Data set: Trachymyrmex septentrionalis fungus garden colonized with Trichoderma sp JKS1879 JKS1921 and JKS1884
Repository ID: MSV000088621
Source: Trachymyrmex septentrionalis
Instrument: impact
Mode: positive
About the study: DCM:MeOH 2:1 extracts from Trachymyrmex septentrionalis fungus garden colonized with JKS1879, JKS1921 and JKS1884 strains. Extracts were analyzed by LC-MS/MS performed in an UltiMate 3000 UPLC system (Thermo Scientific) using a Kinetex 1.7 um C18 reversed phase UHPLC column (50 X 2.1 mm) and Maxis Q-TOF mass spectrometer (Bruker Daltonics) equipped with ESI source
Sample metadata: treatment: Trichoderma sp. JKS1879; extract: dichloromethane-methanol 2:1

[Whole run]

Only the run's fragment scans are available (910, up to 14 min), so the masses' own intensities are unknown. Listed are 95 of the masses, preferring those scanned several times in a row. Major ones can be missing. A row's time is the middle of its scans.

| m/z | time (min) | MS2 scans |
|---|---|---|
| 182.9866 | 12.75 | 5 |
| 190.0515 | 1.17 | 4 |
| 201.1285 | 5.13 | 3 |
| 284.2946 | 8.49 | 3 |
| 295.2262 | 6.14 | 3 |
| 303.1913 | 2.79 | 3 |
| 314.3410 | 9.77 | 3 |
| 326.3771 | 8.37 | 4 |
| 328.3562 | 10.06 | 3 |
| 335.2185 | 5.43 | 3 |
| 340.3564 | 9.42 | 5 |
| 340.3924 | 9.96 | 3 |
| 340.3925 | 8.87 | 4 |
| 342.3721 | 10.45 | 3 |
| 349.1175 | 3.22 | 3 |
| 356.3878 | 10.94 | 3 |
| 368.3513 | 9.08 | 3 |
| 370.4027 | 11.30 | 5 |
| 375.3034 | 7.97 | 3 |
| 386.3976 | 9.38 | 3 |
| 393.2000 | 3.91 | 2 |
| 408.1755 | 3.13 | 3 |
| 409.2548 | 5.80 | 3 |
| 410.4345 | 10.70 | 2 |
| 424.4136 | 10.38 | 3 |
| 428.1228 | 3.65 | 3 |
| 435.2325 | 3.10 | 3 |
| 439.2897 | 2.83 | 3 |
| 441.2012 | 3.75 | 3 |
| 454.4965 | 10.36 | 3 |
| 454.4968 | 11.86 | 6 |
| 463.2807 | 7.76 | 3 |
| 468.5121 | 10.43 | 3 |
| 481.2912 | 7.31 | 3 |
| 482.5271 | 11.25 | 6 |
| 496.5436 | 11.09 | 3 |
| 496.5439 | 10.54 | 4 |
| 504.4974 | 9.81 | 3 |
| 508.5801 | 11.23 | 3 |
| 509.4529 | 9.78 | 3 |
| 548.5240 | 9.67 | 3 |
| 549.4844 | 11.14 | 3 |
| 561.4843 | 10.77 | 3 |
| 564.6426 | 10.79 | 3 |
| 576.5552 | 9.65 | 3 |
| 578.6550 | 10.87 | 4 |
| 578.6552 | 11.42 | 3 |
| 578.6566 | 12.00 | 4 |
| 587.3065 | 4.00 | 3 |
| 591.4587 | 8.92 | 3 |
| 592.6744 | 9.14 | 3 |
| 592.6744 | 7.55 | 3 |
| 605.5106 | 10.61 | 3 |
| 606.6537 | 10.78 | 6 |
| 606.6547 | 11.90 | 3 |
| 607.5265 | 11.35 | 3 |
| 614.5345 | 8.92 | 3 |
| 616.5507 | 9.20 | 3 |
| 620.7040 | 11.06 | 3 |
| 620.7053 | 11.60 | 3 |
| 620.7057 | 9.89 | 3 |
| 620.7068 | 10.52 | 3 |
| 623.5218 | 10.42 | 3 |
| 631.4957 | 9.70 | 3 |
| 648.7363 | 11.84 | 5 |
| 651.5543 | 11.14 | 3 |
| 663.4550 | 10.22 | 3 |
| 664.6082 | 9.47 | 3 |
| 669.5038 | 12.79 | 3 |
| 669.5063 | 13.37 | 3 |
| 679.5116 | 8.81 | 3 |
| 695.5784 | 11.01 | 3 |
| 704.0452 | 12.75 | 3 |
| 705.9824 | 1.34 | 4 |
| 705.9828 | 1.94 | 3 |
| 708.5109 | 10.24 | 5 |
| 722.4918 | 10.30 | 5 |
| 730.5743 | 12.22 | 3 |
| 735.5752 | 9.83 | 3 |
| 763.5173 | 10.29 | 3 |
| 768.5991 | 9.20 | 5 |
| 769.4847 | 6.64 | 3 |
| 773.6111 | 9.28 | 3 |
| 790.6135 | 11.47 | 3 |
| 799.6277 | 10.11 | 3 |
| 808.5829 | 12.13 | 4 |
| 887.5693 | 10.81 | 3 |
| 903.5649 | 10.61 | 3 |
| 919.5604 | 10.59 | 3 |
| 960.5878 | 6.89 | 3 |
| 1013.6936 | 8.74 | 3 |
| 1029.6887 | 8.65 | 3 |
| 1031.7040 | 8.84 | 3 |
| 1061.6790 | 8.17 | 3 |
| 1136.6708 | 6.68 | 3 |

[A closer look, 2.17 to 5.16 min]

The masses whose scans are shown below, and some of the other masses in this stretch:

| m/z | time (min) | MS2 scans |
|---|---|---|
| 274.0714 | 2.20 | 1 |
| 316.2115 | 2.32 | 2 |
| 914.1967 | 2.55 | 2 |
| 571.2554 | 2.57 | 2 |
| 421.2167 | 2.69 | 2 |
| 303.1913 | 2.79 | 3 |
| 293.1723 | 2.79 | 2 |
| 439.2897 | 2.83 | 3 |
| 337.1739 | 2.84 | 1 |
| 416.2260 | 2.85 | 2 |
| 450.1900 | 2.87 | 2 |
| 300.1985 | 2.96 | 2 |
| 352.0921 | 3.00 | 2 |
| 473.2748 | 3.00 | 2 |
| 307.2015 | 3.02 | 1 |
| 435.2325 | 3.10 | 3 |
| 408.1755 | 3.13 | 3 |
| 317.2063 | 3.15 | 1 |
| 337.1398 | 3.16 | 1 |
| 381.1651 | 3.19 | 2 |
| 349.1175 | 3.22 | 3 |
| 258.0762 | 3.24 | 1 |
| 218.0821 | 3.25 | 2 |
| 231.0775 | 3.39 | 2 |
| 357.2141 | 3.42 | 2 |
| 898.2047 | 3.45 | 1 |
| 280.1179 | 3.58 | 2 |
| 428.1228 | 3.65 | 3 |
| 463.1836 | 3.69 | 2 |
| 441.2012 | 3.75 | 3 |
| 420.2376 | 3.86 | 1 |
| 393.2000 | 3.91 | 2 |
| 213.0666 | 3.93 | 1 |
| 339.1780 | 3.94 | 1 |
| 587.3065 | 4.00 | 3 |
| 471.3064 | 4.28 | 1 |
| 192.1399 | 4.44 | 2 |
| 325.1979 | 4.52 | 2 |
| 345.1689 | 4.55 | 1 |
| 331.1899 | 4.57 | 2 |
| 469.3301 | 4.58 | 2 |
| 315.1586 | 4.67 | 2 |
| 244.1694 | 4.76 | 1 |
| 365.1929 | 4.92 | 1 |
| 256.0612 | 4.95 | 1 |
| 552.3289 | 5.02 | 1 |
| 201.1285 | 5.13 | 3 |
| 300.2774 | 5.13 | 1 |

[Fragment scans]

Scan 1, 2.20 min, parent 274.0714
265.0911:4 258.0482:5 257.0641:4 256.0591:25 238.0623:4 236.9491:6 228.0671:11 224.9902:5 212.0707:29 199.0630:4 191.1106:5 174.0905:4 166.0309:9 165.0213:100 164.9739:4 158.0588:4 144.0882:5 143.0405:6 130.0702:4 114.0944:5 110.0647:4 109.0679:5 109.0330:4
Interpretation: Likely formula C14H11NO5 ([M+H]+, ion C14H12NO5+). A better scan would help confirm this. Estimated probability 0.81.
Peaks: 228.0671 = C13H10NO3+ (loss of CH2O2); 212.0707 = C13H10NO2+ (loss of CH2O3)

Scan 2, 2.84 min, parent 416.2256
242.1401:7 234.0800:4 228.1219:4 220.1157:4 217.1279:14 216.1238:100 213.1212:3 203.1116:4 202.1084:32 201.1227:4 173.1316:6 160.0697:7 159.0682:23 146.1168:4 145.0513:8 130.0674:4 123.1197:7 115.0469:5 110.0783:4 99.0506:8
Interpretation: Likely formula C20H33NO8 ([M+H]+, ion C20H34NO8+). A better scan would help confirm this. Estimated probability 0.81.
Ranked candidates for C20H33NO8 [M+H]+: 0.17 COC(=O)CCC(=O)OC1CC(C)(C)N(CCOC(=O)CCC(=O)O)C(C)(C)C1 (in silico); 0.83 not listed
Peaks: 242.1401 = C12H20NO4+; 216.1238 = C10H18NO4+; 202.1084 = C9H16NO4+; 159.0682 = C10H9NO+•; 145.0513 = C6H9O4+

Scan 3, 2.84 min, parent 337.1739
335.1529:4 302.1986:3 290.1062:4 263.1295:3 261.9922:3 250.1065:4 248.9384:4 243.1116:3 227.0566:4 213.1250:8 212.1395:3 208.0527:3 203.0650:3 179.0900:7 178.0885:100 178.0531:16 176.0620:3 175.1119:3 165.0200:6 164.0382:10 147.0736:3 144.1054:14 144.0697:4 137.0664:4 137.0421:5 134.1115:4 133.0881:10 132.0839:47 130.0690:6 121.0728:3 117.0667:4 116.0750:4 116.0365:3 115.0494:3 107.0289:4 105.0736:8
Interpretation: Ion formula probably C15H26N2NaO5+. This ion alone may not settle the call. Estimated probability 0.88.
Peaks: 250.1065 = C11H17NNaO4+ (loss of C4H9NO); 178.0885 = C10H12NO2+; 165.0200 = C8H5O4+; 117.0667 = C4H9N2O2+

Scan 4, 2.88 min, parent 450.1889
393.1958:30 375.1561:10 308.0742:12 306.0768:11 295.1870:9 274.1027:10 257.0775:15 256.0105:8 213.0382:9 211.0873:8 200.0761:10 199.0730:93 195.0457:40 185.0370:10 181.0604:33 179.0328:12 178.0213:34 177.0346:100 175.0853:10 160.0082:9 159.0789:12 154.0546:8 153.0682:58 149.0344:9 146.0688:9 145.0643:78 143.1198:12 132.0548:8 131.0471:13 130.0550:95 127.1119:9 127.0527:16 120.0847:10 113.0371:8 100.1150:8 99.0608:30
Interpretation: Likely formula C18H31N3O8S ([M+H]+, ion C18H32N3O8S+). Estimated probability 0.94. Likely class: Carboxylic acids and derivatives.
Peaks: 308.0742 = C15H16O5S+•; 306.0768 = C10H16N3O6S+; 257.0775 = C10H13N2O6+; 211.0873 = C13H11N2O+; 199.0730 = C8H11N2O4+; 181.0604 = C8H9N2O3+; 179.0328 = C7H5N3O3+•; 178.0213 = C8H6N2OS+•; 160.0082 = C5H6NO3S+; 159.0789 = C9H9N3+•; 154.0546 = C4H12NO3S+; 149.0344 = C7H5N2O2+; 145.0643 = C8H7N3+•; 143.1198 = C7H15N2O+; 127.1119 = C8H15O+; 120.0847 = C5H14NS+

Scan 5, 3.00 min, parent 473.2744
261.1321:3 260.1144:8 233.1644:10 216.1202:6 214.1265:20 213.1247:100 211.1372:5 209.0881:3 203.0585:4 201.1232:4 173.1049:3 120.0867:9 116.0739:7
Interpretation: Likely formula C25H36N4O5 ([M+H]+, ion C25H37N4O5+). Estimated probability 0.92. Likely class: Polypeptides.
Ranked candidates for C25H36N4O5 [M+H]+: 0.11 Ile-Phe-Pro-Pro, CCC(C)C(N)C(=O)NC(Cc1ccccc1)C(=O)N1CCCC1C(=O)N1CCCC1C(=O)O; 0.11 CCC(C)C(NC(=O)C(N)Cc1ccccc1)C(=O)N1CCCC1C(=O)N1CCCC1C(=O)O (in silico); 0.09 CC(C)CC(NC(=O)C(N)Cc1ccccc1)C(=O)N1CCCC1C(=O)N1CCCC1C(=O)O (in silico); 0.69 not listed
Peaks: 233.1644 = C14H21N2O+; 213.1247 = C10H17N2O3+; 201.1232 = C9H17N2O3+

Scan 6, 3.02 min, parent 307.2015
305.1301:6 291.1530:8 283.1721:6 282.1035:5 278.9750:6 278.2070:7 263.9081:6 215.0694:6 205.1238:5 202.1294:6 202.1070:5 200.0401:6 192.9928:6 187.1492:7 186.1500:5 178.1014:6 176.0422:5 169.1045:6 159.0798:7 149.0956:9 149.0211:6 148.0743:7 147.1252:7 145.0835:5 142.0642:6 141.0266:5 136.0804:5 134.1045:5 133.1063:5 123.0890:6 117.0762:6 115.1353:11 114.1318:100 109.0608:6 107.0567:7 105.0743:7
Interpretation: Ion formula probably C17H27N2O3+. Much of the strong signal is not assigned to this ion.

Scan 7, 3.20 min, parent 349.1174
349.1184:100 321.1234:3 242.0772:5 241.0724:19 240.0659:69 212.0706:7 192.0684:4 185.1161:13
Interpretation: Likely formula C20H16N2O4 ([M+H]+, ion C20H17N2O4+). Estimated probability 0.92.
Ranked candidates for C20H16N2O4 [M+H]+: 0.35 bis(4-aminophenyl) benzene-1,4-dicarboxylate, Nc1ccc(OC(=O)c2ccc(C(=O)Oc3ccc(N)cc3)cc2)cc1; 0.65 not listed
Peaks: 349.1184 = C20H17N2O4+ precursor; 321.1234 = C19H17N2O3+ (loss of CO); 240.0659 = C14H10NO3+; 212.0706 = C13H10NO2+

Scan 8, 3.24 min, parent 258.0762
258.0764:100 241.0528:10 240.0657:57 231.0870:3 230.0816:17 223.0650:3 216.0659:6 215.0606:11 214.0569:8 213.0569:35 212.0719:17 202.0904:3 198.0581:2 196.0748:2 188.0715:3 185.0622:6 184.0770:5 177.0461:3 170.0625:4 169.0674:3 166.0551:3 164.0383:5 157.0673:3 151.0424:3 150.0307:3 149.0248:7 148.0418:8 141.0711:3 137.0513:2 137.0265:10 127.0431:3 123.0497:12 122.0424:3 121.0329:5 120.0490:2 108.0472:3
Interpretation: Likely formula C14H11NO4 ([M+H]+, ion C14H12NO4+). Estimated probability 0.97.
Ranked candidates for C14H11NO4 [M+H]+: 0.15 Clitocybin A, O=C1c2cc(O)cc(O)c2CN1c1ccc(O)cc1; 0.85 not listed
Peaks: 258.0764 = C14H12NO4+ precursor; 240.0657 = C14H10NO3+ (loss of H2O); 230.0816 = C13H12NO3+ (loss of CO); 216.0659 = C12H10NO3+ (loss of C2H2O); 213.0569 = C13H9O3+ (loss of CH3NO); 212.0719 = C13H10NO2+ (loss of CH2O2); 188.0715 = C11H10NO2+ (loss of C3H2O2); 185.0622 = C12H9O2+ (loss of C2H3NO2); 184.0770 = C12H10NO+ (loss of C2H2O3); 149.0248 = C8H5O3+; 141.0711 = C11H9+

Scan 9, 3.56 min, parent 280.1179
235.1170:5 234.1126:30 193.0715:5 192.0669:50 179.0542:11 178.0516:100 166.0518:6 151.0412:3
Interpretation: Likely formula C14H17NO5 ([M+H]+, ion C14H18NO5+). Estimated probability 1.00. Likely class: Carboxylic acids and derivatives.
Ranked candidates for C14H17NO5 [M+H]+: 0.22 CC(C)CC(C(=O)O)N1Cc2c(O)cc(O)cc2C1=O (in silico); 0.78 not listed
Peaks: 234.1126 = C13H16NO3+ (loss of CH2O2); 192.0669 = C10H10NO3+ (loss of C4H8O2); 178.0516 = C9H8NO3+; 166.0518 = C8H8NO3+

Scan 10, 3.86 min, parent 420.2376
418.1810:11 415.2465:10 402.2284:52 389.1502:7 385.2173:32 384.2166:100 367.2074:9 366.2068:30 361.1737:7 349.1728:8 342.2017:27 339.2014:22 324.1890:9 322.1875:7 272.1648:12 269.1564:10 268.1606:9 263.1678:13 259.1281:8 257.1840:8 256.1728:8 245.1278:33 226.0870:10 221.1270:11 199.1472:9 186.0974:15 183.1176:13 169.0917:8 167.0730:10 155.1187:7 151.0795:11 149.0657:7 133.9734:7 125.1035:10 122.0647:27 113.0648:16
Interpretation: Likely formula C23H33NO6 ([M+H]+, ion C23H34NO6+). Estimated probability 0.83.
Peaks: 402.2284 = C23H32NO5+ (loss of H2O); 384.2166 = C23H30NO4+ (loss of 2 H2O); 366.2068 = C23H28NO3+ (loss of 3 H2O); 272.1648 = C17H22NO2+; 269.1564 = C18H21O2+; 256.1728 = C17H22NO+; 226.0870 = C14H12NO2+; 183.1176 = C14H15+; 167.0730 = C12H9N+•; 133.9734 = C2NO6+

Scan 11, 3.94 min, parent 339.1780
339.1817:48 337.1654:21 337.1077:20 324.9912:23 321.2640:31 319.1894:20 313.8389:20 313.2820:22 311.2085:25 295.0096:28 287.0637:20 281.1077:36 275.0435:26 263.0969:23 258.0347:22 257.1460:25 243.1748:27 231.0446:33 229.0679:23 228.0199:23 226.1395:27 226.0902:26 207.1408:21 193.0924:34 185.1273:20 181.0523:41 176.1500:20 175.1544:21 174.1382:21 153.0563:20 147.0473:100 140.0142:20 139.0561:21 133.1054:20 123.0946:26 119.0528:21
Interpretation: Ion formula probably C16H28NaO6+. This ion alone may not settle the call. Much of the strong signal is not assigned to this ion.

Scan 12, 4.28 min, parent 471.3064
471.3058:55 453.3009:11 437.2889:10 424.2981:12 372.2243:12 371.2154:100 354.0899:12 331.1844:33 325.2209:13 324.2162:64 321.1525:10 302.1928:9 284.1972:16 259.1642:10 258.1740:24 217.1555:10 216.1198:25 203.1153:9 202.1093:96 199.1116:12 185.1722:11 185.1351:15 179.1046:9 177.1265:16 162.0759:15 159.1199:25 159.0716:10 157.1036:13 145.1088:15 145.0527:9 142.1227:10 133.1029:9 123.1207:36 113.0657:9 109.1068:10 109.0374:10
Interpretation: Losses from the precursor: H2O to 453.3009. Low-mass fragments fit 133.1029 C10H13+. Formula: undetermined. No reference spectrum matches.

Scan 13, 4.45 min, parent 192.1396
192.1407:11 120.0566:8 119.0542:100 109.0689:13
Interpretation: The ion is C12H18NO+. Much of the strong signal is not assigned to this ion.

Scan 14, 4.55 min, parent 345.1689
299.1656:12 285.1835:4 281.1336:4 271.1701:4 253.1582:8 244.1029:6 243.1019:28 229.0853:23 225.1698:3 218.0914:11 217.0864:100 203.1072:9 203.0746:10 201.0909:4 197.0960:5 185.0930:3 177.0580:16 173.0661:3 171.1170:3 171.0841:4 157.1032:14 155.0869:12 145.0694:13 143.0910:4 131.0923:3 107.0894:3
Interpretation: Likely formula C20H24O5 ([M+H]+, ion C20H25O5+). Estimated probability 0.95. Likely class: Prenol lipids.
Ranked candidates for C20H24O5 [M+H]+: 0.19 CC(C(=O)O)c1ccc2c(c1)C(=O)CC1C(C)(C(=O)O)CCCC21C (in silico); 0.05 CC1(C(=O)O)CCCC2(C)C3=C(CCC12)C(=O)C1=C(CC3)C(=O)OC1; 0.76 not listed
Peaks: 299.1656 = C19H23O3+ (loss of CH2O2); 271.1701 = C18H23O2+ (loss of C2H2O3); 253.1582 = C18H21O+ (loss of C2H4O4); 243.1019 = C15H15O3+; 217.0864 = C13H13O3+; 203.1072 = C13H15O2+; 197.0960 = C14H13O+; 157.1032 = C12H13+; 155.0869 = C12H11+

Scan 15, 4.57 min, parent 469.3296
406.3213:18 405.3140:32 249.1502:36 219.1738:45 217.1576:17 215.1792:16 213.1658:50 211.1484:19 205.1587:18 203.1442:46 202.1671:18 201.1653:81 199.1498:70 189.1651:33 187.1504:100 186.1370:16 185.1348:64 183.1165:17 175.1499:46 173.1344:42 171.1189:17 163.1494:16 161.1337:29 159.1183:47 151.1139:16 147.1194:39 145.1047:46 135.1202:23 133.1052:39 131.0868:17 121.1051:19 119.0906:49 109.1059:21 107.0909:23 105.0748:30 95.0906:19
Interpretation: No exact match. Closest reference: Machaerogenin, CC1(CO)CC2C3=CCC4C5(C)CCC(O)C(C)(C)C5CCC4(C)C3(C)CCC23CC1OC3=O ([M+H]+ 471.3469), shifted by -2.0157 (-H2). 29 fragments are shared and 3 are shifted. Likely C30H44O4, observed as [M+H]+. The scaffold is a hypothesis.
Peaks: 215.1792 = C16H23+; 211.1484 = C16H19+; 205.1587 = C14H21O+; 203.1442 = C14H19O+; 201.1653 = C15H21+; 199.1498 = C15H19+; 189.1651 = C14H21+; 187.1504 = C14H19+; 185.1348 = C14H17+; 183.1165 = C14H15+; 175.1499 = C13H19+; 173.1344 = C13H17+; 171.1189 = C13H15+; 163.1494 = C12H19+; 161.1337 = C12H17+; 159.1183 = C12H15+; 131.0868 = C10H11+

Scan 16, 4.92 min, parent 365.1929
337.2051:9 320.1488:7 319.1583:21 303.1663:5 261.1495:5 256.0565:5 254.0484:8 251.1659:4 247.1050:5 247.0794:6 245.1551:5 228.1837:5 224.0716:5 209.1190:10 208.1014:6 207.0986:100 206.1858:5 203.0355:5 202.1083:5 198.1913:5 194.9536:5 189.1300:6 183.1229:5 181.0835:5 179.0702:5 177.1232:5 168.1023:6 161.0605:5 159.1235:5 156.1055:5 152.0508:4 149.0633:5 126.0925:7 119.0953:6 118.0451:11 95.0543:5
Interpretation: Ion formula probably C18H30NaO6+.

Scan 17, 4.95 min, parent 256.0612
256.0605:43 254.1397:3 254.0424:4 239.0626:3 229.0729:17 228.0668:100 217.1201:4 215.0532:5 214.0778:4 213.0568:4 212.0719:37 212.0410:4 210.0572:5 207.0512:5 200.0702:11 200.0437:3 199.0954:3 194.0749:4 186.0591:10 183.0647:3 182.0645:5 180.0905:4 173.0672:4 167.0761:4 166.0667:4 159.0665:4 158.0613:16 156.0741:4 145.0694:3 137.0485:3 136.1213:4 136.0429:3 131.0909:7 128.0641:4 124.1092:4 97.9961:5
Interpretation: Losses from the precursor: CO to 228.0668, CO2 to 212.0719. Candidate ion formulas, none certain: C14H10NO4+ 0.77. Top candidate: [M+H]+ of C14H9NO4. If C14H10NO4+: fragments: 228.0668 C13H10NO3+, 212.0719 C13H10NO2+, 210.0572 C13H8NO2+, 200.0702 C12H10NO2+, 158.0613 C10H8NO+. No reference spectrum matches.

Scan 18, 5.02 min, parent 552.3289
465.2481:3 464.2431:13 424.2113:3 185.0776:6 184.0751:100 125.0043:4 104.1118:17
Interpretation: Likely formula C26H50NO9P ([M+H]+, ion C26H51NO9P+). Estimated probability 0.98. Likely class: Glycerophospholipids.
Peaks: 464.2431 = C21H39NO8P+ (loss of C5H12O); 184.0751 = C5H15NO4P+

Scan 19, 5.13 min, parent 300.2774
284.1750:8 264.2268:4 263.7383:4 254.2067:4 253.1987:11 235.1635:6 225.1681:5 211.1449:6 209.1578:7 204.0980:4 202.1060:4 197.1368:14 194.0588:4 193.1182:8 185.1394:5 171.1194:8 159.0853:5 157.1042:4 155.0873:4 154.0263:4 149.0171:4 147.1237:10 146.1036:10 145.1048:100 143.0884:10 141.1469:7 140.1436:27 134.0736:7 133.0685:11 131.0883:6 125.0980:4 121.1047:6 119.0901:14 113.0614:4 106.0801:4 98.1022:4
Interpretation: Low-mass fragments fit 147.1237 C5H15N4O+. Formula: undetermined. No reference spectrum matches.

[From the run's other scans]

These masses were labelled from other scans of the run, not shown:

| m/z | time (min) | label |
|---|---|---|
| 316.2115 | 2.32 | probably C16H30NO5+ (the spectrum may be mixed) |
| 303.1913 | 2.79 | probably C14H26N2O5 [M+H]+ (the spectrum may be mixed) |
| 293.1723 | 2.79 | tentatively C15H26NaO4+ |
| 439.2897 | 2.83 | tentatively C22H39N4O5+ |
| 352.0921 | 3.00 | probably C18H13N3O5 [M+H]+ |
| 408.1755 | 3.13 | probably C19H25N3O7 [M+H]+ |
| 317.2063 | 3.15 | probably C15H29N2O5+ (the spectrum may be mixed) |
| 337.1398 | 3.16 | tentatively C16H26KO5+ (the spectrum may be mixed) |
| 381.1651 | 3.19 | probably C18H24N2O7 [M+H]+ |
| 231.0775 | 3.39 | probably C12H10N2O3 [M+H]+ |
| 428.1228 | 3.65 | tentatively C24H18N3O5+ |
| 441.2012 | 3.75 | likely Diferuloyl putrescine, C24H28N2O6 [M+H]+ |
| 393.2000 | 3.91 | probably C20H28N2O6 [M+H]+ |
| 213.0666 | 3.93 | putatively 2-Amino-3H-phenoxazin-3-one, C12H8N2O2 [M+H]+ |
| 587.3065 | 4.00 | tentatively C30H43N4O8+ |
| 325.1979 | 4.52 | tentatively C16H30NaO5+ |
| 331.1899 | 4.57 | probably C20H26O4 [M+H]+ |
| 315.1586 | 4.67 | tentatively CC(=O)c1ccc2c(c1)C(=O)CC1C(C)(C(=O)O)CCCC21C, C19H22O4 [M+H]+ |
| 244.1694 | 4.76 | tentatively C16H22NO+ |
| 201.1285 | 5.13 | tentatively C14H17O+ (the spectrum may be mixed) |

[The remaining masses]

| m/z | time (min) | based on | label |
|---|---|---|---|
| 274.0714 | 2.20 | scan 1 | probably C14H11NO5 [M+H]+ |
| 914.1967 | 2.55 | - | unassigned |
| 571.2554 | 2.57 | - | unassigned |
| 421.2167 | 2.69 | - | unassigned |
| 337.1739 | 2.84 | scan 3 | tentatively C15H26N2NaO5+ |
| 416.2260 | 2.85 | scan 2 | probably C20H33NO8 [M+H]+ |
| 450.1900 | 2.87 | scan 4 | probably C18H31N3O8S [M+H]+ |
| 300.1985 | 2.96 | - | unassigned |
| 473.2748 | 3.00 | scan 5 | probably C25H36N4O5 [M+H]+ |
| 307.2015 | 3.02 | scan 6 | tentatively C17H27N2O3+ (the spectrum may be mixed) |
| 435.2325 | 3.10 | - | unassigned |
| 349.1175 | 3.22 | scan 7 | probably C20H16N2O4 [M+H]+ |
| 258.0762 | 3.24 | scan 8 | probably C14H11NO4 [M+H]+ |
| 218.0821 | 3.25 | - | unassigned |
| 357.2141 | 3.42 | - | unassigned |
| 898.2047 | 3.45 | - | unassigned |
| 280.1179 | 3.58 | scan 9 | probably C14H17NO5 [M+H]+ |
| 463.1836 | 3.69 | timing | probably [M+Na]+ of the molecule that gives 441.2012 (likely Diferuloyl putrescine) |
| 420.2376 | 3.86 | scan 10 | probably C23H33NO6 [M+H]+ |
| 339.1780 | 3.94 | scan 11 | tentatively C16H28NaO6+ (the spectrum may be mixed) |
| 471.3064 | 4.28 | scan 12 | unassigned |
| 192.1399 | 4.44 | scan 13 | probably C12H18NO+ (the spectrum may be mixed) |
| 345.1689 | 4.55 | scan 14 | probably C20H24O5 [M+H]+ |
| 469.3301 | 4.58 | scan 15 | probably C30H44O4 [M+H]+ |
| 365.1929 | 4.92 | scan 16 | tentatively C18H30NaO6+ |
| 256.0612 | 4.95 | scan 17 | unassigned |
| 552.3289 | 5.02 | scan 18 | probably C26H50NO9P [M+H]+ |
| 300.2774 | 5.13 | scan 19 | unassigned |

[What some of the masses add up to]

- At 3.75 min, 2 masses probably come from one molecule, likely Diferuloyl putrescine (C24H28N2O6): 441.2012 [M+H]+ and 463.1836 [M+Na]+.